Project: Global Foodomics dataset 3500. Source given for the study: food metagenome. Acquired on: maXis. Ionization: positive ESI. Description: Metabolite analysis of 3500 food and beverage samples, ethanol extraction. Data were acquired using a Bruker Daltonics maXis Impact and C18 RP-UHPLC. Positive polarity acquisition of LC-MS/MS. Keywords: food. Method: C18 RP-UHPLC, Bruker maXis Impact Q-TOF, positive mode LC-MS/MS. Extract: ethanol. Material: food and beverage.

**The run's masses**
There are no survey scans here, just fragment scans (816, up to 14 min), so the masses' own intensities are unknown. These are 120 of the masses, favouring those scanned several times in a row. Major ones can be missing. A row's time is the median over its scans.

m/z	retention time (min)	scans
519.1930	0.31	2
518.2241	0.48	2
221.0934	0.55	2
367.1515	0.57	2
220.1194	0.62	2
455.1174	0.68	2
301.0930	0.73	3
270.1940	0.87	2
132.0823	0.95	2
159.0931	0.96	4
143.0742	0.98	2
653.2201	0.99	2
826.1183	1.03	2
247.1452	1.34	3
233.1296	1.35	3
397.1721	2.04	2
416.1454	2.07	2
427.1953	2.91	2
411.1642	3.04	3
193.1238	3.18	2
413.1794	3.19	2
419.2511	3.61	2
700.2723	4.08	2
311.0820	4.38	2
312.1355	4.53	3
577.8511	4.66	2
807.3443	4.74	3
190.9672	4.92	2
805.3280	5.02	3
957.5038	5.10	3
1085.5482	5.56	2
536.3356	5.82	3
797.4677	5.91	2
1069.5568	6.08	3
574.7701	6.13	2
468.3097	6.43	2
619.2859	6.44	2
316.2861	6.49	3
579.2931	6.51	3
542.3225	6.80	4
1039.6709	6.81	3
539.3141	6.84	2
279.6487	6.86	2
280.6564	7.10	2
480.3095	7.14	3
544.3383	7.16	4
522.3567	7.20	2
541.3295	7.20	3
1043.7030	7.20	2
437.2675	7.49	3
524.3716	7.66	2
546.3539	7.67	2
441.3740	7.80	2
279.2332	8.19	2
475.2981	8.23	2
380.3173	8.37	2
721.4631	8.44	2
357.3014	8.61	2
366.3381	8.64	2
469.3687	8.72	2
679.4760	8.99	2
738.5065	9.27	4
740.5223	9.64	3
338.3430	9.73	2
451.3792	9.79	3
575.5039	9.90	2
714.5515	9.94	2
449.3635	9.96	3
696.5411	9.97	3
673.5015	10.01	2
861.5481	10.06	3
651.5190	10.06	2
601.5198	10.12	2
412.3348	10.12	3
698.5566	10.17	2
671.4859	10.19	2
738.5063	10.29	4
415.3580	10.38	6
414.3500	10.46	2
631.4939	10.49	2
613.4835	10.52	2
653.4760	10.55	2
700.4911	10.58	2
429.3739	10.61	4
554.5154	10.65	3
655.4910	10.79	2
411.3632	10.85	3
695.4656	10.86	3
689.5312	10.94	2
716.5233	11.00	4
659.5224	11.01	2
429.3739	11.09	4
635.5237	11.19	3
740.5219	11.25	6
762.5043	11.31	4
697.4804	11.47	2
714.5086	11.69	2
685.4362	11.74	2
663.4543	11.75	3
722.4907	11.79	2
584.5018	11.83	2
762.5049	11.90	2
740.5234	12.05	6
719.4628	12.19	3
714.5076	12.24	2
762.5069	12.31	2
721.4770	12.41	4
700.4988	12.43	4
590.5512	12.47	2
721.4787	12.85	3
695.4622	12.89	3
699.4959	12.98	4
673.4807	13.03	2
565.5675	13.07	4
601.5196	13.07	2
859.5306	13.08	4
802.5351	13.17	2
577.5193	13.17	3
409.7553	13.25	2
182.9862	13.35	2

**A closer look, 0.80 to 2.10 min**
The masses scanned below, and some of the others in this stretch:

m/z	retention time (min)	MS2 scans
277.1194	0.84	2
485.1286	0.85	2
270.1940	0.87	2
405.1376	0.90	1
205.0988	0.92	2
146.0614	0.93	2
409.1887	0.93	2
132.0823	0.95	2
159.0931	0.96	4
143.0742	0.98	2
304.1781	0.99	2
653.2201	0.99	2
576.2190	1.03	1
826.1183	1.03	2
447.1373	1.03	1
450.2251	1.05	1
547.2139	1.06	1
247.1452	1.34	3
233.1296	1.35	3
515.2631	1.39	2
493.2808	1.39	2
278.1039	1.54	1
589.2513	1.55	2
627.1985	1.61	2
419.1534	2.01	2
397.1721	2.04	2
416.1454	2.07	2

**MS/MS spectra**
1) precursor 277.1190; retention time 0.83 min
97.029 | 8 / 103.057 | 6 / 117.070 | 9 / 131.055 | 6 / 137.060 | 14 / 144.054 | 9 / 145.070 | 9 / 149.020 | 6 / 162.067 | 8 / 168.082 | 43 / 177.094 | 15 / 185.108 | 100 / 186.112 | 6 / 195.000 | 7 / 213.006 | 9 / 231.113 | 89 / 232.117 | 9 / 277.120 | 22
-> Likely formula C14H16N2O4 ([M+H]+, ion C14H17N2O4+). Estimated probability 0.93. Likely class: Carboxylic acids and derivatives.
Peaks: 277.120 C14H17N2O4+ (precursor) | 231.113 C13H15N2O2+ | 185.108 C12H13N2+ | 168.082 C12H10N+ | 137.060 C8H9O2+ | 117.070 C9H9+ | 97.029 C5H5O2+
Candidates for C14H16N2O4 [M+H]+, with the chance of each: N#CCCC(NC(Cc1ccccc1)C(=O)O)C(=O)O (in silico): 0.16 | something else: 0.84

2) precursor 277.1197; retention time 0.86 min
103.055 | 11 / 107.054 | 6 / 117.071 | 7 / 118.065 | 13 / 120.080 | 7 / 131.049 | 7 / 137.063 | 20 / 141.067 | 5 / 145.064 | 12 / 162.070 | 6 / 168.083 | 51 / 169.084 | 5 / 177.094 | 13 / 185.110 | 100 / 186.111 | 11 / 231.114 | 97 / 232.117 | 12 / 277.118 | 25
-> Likely formula C14H16N2O4 ([M+H]+, ion C14H17N2O4+). A better scan would help confirm this. Estimated probability 0.84.
Peaks: 277.118 C14H17N2O4+ (precursor) | 231.114 C13H15N2O2+ | 177.094 C11H13O2+ | 168.083 C12H10N+ | 141.067 C6H9N2O2+ | 118.065 C8H8N+ | 117.071 C9H9+ | 103.055 C8H7+

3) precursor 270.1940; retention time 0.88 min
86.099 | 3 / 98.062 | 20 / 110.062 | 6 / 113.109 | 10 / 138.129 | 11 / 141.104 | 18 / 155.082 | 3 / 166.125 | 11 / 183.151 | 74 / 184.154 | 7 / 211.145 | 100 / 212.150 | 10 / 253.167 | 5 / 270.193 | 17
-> Likely formula C12H23N5O2 ([M+H]+, ion C12H24N5O2+). Estimated probability 0.97. Likely class: Carboxylic acids and derivatives.
Peaks: 270.193 C12H24N5O2+ (precursor) | 253.167 C12H21N4O2+ | 211.145 C11H19N2O2+ | 183.151 C10H19N2O+ | 166.125 C10H16NO+ | 141.104 C7H13N2O+ | 138.129 C9H16N+ | 113.109 C6H13N2+
Candidates for C12H23N5O2 [M+H]+, with the chance of each: cyclo(L-Leu-Arg), CC(C)CC1NC(=O)C(CCCNC(=N)N)NC1=O: 0.44 | CCC(C)C1NC(=O)C(CCCNC(=N)N)NC1=O (in silico): 0.07 | something else: 0.49

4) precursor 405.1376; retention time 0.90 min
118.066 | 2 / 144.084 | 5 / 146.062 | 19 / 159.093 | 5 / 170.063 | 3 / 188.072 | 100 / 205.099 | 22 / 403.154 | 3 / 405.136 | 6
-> Best ion formula, uncertain: C15H26NaO11+. A better scan would help confirm this. Much of the strong signal is not assigned to this ion.

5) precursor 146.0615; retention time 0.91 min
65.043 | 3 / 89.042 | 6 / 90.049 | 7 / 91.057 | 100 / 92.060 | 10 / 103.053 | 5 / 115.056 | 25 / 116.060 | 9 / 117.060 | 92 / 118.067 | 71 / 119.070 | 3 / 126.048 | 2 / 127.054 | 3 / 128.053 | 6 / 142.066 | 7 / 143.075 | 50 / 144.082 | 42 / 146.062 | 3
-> Best ion formula, uncertain: C9H8NO+. A better scan would help confirm this. Much of the strong signal is not assigned to this ion.

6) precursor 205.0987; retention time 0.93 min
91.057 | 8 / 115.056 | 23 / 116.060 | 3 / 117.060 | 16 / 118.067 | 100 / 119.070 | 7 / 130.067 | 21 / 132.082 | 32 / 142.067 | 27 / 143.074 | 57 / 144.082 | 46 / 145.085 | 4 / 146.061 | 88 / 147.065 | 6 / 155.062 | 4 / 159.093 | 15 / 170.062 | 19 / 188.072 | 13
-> Level 2: Tryptophan | C11H12N2O2 | [M+H]+ | NC(Cc1c[nH]c2ccccc12)C(=O)O.
Peaks: 188.072 C11H10NO2+ | 170.062 C11H8NO+ | 159.093 C10H11N2+ tryptophan immonium | 146.061 C9H8NO+ | 144.082 C10H10N+ | 143.074 C10H9N+• | 142.067 C10H8N+ | 132.082 C9H10N+ (*Cc1c[nH]c2ccccc12) | 130.067 C9H8N+ indolylmethyl (quinolinium) | 118.067 C8H8N+ (*c1c[nH]c2ccccc12) | 115.056 C9H7+

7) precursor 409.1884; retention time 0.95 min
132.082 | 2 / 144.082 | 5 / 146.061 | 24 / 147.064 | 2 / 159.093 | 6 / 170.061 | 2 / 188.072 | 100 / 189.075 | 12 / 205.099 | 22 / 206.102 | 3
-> Elutes with scan 6, and the two masses fit one molecule, C11H12N2O2, as [M+H]+ there and [2M+H]+ here. So this ion is probably C22H25N4O4+.
Peaks: 205.099 C11H13N2O2+ | 188.072 C11H10NO2+ | 159.093 C10H11N2+ | 146.061 C9H8NO+ | 144.082 C10H10N+

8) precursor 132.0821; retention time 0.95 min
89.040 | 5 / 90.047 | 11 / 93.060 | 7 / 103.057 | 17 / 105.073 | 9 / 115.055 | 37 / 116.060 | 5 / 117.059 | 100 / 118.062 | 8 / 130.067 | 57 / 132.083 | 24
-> Composition C9H10N+; not identified further. Possibly formed in the source. Estimated probability 1.00.
Peaks: 132.083 C9H10N+ (precursor) | 117.059 C8H7N+• | 115.055 C9H7+ | 90.047 C7H6+• | 89.040 C7H5+

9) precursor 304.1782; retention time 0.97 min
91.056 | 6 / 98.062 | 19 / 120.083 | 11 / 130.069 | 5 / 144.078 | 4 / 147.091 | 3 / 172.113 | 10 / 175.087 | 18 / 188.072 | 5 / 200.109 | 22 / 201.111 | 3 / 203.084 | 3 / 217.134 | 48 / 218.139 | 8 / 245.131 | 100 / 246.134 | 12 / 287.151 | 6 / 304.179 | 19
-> Likely N=C(N)NCCCC1NC(=O)C(Cc2ccccc2)NC1=O or a close isomer (C15H21N5O2, [M+H]+). Estimated probability 0.74. Likely class: Carboxylic acids and derivatives.
Peaks: 304.179 C15H22N5O2+ (precursor) | 287.151 C15H19N4O2+ | 245.131 C14H17N2O2+ | 200.109 C13H14NO+ | 188.072 C11H10NO2+ | 175.087 C10H11N2O+ | 172.113 C12H14N+ | 98.062 C5H8NO+ | 91.056 C7H7+

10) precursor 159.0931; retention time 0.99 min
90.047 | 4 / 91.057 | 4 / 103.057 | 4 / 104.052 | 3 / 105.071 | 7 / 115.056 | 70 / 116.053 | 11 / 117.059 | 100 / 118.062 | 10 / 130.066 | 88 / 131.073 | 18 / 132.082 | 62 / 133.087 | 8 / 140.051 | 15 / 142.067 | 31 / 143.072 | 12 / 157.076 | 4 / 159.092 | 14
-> Likely formula C10H10N2 ([M+H]+, ion C10H11N2+). Estimated probability 0.94.
Peaks: 159.092 C10H11N2+ (precursor) | 142.067 C10H8N+ | 132.082 C9H10N+ | 131.073 C9H9N+• | 130.066 C9H8N+ | 117.059 C8H7N+• | 105.071 C8H9+
Candidates for C10H10N2 [M+H]+, with the chance of each: 1,2,3,4-tetrahydropyrrolo[2,3-b]indole, c1ccc2c3c([nH]c2c1)NCC3: 0.39 | 3-(aziridin-2-yl)-1H-indole, c1ccc2c(C3CN3)c[nH]c2c1: 0.10 | 2-(1H-indol-3-yl)ethanimine, N=CCc1c[nH]c2ccccc12: 0.06 | something else: 0.45

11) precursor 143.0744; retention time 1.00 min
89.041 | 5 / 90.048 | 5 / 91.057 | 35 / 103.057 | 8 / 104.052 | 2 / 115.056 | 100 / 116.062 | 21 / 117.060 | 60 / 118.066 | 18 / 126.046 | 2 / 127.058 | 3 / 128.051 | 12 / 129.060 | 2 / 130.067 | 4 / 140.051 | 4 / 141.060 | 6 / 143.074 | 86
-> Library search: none. No confident formula. By mass alone: 128.051 C9H6N+, 115.056 C9H7+.

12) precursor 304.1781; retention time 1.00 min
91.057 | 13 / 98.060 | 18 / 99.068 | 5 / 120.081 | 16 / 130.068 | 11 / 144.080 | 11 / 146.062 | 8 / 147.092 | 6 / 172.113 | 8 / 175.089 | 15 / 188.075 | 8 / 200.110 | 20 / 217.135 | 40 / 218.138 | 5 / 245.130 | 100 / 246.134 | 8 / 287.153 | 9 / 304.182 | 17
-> Likely N=C(N)NCCCC1NC(=O)C(Cc2ccccc2)NC1=O or a close isomer (C15H21N5O2, [M+H]+). Estimated probability 0.73.
Peaks: 304.182 C15H22N5O2+ (precursor) | 287.153 C15H19N4O2+ | 245.130 C14H17N2O2+ | 217.135 C13H17N2O+ | 175.089 C10H11N2O+ | 172.113 C12H14N+ | 147.092 C9H11N2+ | 120.081 C8H10N+ | 98.060 C5H8NO+

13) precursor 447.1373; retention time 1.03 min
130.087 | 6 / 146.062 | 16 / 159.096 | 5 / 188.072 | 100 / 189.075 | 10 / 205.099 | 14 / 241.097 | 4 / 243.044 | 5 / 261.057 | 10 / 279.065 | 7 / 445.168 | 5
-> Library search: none. Ranked ion formulas (unconfirmed): C16H23N4O11+ 0.11.

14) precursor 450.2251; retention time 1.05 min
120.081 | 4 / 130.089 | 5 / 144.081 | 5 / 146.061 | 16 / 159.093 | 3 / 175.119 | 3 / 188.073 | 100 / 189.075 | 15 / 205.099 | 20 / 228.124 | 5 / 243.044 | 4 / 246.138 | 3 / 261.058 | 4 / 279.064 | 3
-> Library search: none. Ranked ion formulas (unconfirmed): C22H32N3O7+ 0.18.

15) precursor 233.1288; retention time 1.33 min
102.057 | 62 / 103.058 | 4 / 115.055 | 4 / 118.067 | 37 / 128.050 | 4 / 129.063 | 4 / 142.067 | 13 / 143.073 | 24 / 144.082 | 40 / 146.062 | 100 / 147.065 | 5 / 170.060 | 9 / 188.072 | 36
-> [M+H]+ of C13H16N2O2; best candidate, uncertain: 2-(dimethylamino)-3-(1H-indol-3-yl)propanoic acid, CN(C)C(Cc1c[nH]c2ccccc12)C(=O)O. Estimated probability 0.64. Likely class: Indoles and derivatives.
Peaks: 188.072 C11H10NO2+ | 146.062 C9H8NO+ | 144.082 C10H10N+ | 143.073 C10H9N+• | 142.067 C10H8N+ | 118.067 C8H8N+ | 115.055 C9H7+ | 102.057 C4H8NO2+
Candidates for C13H16N2O2 [M+H]+, with the chance of each: 2-(dimethylamino)-3-(1H-indol-3-yl)propanoic acid, CN(C)C(Cc1c[nH]c2ccccc12)C(=O)O: 0.64 | something else: 0.36

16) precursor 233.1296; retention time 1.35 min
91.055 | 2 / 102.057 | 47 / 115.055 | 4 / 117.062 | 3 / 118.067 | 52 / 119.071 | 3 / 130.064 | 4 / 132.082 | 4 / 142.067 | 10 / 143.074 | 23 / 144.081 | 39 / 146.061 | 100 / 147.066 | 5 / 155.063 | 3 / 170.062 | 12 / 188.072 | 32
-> [M+H]+ of C13H16N2O2; best candidate, uncertain: 2-(dimethylamino)-3-(1H-indol-3-yl)propanoic acid, CN(C)C(Cc1c[nH]c2ccccc12)C(=O)O. Estimated probability 0.64. Likely class: Indoles and derivatives.
Peaks: 188.072 C11H10NO2+ | 170.062 C11H8NO+ | 146.061 C9H8NO+ | 144.081 C10H10N+ | 143.074 C10H9N+• | 142.067 C10H8N+ | 132.082 C9H10N+ | 118.067 C8H8N+ | 102.057 C4H8NO2+
Candidates for C13H16N2O2 [M+H]+, with the chance of each: 2-(dimethylamino)-3-(1H-indol-3-yl)propanoic acid, CN(C)C(Cc1c[nH]c2ccccc12)C(=O)O: 0.64 | something else: 0.36

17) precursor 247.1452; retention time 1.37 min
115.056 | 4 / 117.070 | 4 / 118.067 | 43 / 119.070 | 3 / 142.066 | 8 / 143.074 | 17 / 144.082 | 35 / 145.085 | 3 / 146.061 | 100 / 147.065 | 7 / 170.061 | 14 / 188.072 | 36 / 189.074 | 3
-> Composition C14H19N2O2+; not identified further. Estimated probability 1.00. Likely class: Carboxylic acids and derivatives.
Peaks: 188.072 C11H10NO2+ | 170.061 C11H8NO+ | 146.061 C9H8NO+ | 144.082 C10H10N+ | 143.074 C10H9N+• | 142.066 C10H8N+ | 118.067 C8H8N+

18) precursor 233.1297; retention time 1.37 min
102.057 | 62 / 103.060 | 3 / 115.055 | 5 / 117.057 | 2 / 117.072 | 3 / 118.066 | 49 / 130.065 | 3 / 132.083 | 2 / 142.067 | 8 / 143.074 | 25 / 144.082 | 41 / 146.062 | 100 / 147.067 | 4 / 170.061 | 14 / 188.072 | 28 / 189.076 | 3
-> [M+H]+ of C13H16N2O2; best candidate, uncertain: 2-(dimethylamino)-3-(1H-indol-3-yl)propanoic acid, CN(C)C(Cc1c[nH]c2ccccc12)C(=O)O. Estimated probability 0.64. Likely class: Indoles and derivatives.
Peaks: 188.072 C11H10NO2+ | 170.061 C11H8NO+ | 146.062 C9H8NO+ | 144.082 C10H10N+ | 143.074 C10H9N+• | 142.067 C10H8N+ | 118.066 C8H8N+ | 115.055 C9H7+
Candidates for C13H16N2O2 [M+H]+, with the chance of each: 2-(dimethylamino)-3-(1H-indol-3-yl)propanoic acid, CN(C)C(Cc1c[nH]c2ccccc12)C(=O)O: 0.64 | something else: 0.36

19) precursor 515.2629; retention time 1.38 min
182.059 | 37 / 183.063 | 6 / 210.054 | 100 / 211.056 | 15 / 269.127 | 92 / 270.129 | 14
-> Best ion formula, uncertain: C28H36N4NaO4+. Estimated probability 0.53.
Peaks: 182.059 C10H9NNaO+

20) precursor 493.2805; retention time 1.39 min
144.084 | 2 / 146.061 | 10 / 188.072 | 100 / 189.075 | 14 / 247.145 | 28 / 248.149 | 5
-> Composition C28H37N4O4+; not identified further. Estimated probability 0.99.
Peaks: 247.145 C14H19N2O2+ | 188.072 C11H10NO2+ | 146.061 C9H8NO+

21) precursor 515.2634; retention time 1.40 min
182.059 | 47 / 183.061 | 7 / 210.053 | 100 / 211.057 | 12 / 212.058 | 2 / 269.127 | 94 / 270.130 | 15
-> Best ion formula, uncertain: C28H36N4NaO4+. Estimated probability 0.53.
Peaks: 182.059 C10H9NNaO+

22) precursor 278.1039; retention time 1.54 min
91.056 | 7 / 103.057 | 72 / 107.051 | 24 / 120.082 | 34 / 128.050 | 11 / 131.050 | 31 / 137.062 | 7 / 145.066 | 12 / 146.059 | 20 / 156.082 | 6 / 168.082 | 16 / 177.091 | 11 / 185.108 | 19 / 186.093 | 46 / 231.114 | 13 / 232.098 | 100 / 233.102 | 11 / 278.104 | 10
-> Likely formula C14H15NO5 ([M+H]+, ion C14H16NO5+). Estimated probability 0.95. Likely class: Carboxylic acids and derivatives.
Peaks: 278.104 C14H16NO5+ (precursor) | 232.098 C13H14NO3+ | 186.093 C12H12NO+ | 177.091 C11H13O2+ | 168.082 C12H10N+ | 156.082 C11H10N+ | 145.066 C10H9O+ | 131.050 C9H7O+ | 128.050 C9H6N+ | 120.082 C8H10N+ | 107.051 C7H7O+ | 91.056 C7H7+
Candidates, with the chance of each: O=C(O)C1CCC(=O)N1C(Cc1ccccc1)C(=O)O as [M+H]+ (in silico): 0.15 | O=C(O)C1CC(=O)N(C(Cc2ccccc2)C(=O)O)C1 as [M+H]+: 0.08 | 2-[[(1R)-1-carboxy-2-phenylethyl]amino]pentanedioic acid, O=C(O)CCC(NC(Cc1ccccc1)C(=O)O)C(=O)O as [M+H-H2O]+: 0.03 | something else: 0.74

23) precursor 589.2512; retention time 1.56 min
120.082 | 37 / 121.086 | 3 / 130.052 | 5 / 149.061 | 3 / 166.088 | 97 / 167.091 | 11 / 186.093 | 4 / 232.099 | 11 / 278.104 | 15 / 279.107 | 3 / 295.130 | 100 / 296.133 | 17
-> Composition C28H37N4O10+; not identified further. Estimated probability 1.00. Likely class: Carboxylic acids and derivatives.
Peaks: 295.130 C14H19N2O5+ | 278.104 C14H16NO5+ | 232.099 C13H14NO3+ | 166.088 C9H12NO2+ | 130.052 C5H8NO3+ | 120.082 C8H10N+

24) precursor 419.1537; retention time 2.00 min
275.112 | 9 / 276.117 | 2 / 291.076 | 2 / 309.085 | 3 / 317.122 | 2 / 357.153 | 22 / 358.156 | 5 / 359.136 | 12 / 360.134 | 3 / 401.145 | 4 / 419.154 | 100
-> Likely formula C16H28O11 ([M+Na]+, ion C16H28NaO11+). Estimated probability 0.97.
Peaks: 419.154 C16H28NaO11+ (precursor) | 401.145 C16H26NaO10+ | 357.153 C15H26NaO8+ | 317.122 C12H22NaO8+ | 309.085 C11H17O10+ | 275.112 C10H20NaO7+
Candidates for C16H28O11 [M+Na]+, with the chance of each: CC(O)C(C)OC1OC(COC(=O)CC(C)(O)CC(=O)O)C(O)C(O)C1O (in silico): 0.10 | something else: 0.90

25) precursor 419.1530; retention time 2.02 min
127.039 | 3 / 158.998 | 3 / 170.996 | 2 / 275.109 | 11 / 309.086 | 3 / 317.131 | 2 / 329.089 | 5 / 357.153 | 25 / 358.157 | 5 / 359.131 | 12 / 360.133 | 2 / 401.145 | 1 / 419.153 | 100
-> Best ion formula, uncertain: C16H28NaO11+. A better scan would help confirm this.

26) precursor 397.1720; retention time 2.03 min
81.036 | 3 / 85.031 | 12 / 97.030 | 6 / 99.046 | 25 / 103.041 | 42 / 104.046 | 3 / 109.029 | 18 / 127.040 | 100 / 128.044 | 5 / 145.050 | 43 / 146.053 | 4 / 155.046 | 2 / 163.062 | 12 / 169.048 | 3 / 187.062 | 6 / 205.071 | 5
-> Appears at about the same time as scan 24, and the two masses fit one molecule, C16H28O11, as [M+Na]+ there and [M+H]+ here. That would make the ion C16H29O11+.
Peaks: 205.071 C8H13O6+ | 187.062 C8H11O5+ | 163.062 C6H11O5+ | 145.050 C6H9O4+ | 127.040 C6H7O3+ | 109.029 C6H5O2+ | 97.030 C5H5O2+

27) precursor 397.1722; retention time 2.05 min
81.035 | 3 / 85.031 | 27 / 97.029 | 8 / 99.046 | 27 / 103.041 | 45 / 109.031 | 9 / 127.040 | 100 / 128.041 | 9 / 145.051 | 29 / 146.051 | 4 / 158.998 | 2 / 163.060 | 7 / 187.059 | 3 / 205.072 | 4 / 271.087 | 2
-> Appears at about the same time as scan 24, and together they fit one molecule, C16H28O11, as [M+Na]+ there and [M+H]+ here. The ion is then C16H29O11+.
Peaks: 145.051 C6H9O4+ | 127.040 C6H7O3+ | 103.041 C4H7O3+ | 97.029 C5H5O2+

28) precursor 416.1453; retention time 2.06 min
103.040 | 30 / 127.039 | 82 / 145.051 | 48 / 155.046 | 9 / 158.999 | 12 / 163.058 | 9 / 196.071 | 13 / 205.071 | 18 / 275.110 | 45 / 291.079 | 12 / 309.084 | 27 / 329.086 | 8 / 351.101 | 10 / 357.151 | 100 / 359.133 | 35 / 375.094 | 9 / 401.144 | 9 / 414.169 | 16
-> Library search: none. No confident formula. By mass alone: 155.046 C6H7N2O3+, 103.040 C4H7O3+.

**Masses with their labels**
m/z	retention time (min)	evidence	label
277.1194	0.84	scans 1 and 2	probably C14H16N2O4 [M+H]+
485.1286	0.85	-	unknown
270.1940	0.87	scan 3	probably C12H23N5O2 [M+H]+
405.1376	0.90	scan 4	tentatively C15H26NaO11+ (the spectrum may be mixed)
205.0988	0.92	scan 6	putatively Tryptophan, C11H12N2O2 [M+H]+
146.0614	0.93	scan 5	tentatively C9H8NO+ (the spectrum may be mixed)
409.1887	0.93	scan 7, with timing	probably [2M+H]+ of the molecule that gives 205.0988 (putatively Tryptophan)
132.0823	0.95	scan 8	C9H10N+
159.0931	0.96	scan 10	probably C10H10N2 [M+H]+
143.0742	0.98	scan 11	unknown
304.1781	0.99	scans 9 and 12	likely N=C(N)NCCCC1NC(=O)C(Cc2ccccc2)NC1=O or an isomer, C15H21N5O2 [M+H]+
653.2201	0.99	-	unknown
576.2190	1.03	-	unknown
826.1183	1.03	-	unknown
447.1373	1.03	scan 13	unknown
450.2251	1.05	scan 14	unknown
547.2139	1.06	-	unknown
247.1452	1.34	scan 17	C14H19N2O2+
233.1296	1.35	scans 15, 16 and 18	tentatively 2-(dimethylamino)-3-(1H-indol-3-yl)propanoic acid, C13H16N2O2 [M+H]+
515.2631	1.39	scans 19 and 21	tentatively C28H36N4NaO4+
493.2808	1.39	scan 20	C28H37N4O4+
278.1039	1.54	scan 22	probably C14H15NO5 [M+H]+
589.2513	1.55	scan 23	C28H37N4O10+
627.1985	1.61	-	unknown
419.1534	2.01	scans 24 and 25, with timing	probably [M+Na]+ of the molecule that gives 397.1721 (C16H28O11)
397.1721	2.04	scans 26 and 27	probably C16H28O11 [M+H]+
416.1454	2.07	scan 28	unknown

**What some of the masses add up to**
- At 0.92 min, 2 masses probably come from one molecule, putatively Tryptophan (C11H12N2O2): 205.0988 [M+H]+ and 409.1887 [2M+H]+.
- At 2.04 min, 2 masses probably come from one molecule, C16H28O11: 397.1721 [M+H]+ and 419.1534 [M+Na]+.